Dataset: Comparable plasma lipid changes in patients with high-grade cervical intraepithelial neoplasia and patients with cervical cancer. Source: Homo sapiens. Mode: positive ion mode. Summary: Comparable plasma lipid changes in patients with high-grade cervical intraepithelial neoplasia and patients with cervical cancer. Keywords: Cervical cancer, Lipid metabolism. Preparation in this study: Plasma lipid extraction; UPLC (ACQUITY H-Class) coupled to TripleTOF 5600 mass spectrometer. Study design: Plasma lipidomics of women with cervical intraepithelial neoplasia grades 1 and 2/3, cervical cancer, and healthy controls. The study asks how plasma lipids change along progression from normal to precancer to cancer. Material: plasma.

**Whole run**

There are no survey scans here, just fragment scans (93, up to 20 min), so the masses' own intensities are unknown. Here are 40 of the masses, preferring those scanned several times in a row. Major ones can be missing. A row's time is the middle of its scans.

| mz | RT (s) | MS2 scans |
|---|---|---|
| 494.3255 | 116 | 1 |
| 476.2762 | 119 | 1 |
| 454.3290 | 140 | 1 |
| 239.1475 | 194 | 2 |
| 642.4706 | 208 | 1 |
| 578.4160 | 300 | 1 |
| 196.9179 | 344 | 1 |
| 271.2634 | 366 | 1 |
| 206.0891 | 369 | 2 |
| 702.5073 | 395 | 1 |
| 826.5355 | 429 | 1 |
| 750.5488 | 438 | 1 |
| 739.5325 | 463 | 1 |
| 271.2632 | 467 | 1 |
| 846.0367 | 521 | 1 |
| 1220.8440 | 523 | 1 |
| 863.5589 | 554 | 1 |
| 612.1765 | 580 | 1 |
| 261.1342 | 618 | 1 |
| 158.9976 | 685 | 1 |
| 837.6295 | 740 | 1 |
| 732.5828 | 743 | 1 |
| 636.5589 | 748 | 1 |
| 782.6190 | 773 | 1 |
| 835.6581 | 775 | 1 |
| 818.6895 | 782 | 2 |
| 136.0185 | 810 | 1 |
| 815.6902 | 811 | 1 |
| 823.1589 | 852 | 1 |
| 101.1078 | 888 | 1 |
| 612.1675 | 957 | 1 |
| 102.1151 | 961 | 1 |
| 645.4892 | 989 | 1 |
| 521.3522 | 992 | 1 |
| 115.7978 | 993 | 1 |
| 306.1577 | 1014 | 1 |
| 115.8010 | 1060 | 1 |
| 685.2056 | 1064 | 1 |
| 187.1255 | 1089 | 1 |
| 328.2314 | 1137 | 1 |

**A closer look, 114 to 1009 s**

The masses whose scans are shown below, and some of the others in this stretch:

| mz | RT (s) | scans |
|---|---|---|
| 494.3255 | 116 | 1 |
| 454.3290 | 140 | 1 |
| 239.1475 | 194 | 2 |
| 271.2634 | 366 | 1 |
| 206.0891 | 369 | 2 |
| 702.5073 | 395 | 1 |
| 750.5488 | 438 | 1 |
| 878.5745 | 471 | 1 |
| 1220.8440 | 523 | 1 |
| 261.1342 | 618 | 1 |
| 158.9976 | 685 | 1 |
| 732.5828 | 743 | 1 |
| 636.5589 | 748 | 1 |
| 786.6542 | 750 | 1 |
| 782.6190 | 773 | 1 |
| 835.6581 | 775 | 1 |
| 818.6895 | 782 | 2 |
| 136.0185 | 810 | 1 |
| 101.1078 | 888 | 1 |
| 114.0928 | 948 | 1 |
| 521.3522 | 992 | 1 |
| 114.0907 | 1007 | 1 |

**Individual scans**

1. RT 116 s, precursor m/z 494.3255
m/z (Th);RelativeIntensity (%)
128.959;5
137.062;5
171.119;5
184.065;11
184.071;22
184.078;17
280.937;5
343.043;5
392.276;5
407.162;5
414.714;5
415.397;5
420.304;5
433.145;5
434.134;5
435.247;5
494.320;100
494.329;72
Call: Tentative composition C24H49NO7P+.

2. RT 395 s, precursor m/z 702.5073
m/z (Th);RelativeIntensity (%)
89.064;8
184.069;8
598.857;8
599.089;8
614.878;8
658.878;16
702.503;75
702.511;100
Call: Tentative composition C38H73NO8P+.

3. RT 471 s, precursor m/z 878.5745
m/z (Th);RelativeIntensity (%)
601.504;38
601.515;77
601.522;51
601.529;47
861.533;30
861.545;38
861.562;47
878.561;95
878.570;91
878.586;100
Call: Tentative composition C50H82NNaO8P+. Another ion of the same compound would help confirm this.
Assigned peaks: 878.570 C50H82NNaO8P+ (precursor); 878.561 C50H82NNaO8P+ (precursor); 861.545 C50H79NaO8P+ loss of NH3; 861.533 C50H79NaO8P+ loss of NH3

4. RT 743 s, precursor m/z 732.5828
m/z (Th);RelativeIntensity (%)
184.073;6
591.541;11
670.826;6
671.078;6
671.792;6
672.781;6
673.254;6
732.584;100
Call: Tentative composition C41H83NO7P+. A better scan would help confirm this.

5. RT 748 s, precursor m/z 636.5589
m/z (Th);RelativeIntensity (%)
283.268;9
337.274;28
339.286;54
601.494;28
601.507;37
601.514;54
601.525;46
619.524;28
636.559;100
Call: Tentative composition C39H74NO5+. A better scan would help confirm this.

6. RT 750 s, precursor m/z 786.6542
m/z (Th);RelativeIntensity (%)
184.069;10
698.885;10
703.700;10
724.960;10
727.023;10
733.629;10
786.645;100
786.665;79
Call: Tentative composition C45H90N2O6P+. The selected precursor is its M+1 isotope peak.

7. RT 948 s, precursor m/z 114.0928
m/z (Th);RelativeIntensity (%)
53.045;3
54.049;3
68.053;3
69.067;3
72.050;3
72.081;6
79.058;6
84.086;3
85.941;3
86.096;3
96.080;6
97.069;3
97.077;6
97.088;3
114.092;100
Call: Tentative composition C6H12NO+.

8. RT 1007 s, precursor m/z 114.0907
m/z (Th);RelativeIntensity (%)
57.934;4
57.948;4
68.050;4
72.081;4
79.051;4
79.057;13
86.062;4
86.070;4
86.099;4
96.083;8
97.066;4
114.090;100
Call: C6H12NO+; most likely C6H11NO as [M+H]+. No structure assigned.

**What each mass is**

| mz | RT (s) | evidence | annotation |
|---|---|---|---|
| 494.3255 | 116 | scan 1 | tentatively C24H49NO7P+ |
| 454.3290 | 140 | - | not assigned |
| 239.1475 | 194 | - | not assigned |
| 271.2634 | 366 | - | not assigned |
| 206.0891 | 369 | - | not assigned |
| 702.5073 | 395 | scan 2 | tentatively C38H73NO8P+ |
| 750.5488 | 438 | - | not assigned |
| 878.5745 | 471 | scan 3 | tentatively C50H82NNaO8P+ |
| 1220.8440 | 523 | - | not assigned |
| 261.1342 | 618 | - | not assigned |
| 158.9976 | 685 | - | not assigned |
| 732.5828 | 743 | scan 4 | tentatively C41H83NO7P+ |
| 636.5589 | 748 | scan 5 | tentatively C39H74NO5+ |
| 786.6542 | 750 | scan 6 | perhaps an isotope peak of C45H90N2O6P+ |
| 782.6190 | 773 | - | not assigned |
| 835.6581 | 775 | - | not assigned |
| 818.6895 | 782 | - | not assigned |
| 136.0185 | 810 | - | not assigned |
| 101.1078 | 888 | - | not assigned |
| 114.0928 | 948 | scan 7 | tentatively C6H12NO+ |
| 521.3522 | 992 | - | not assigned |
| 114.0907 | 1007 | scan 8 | probably C6H11NO [M+H]+ |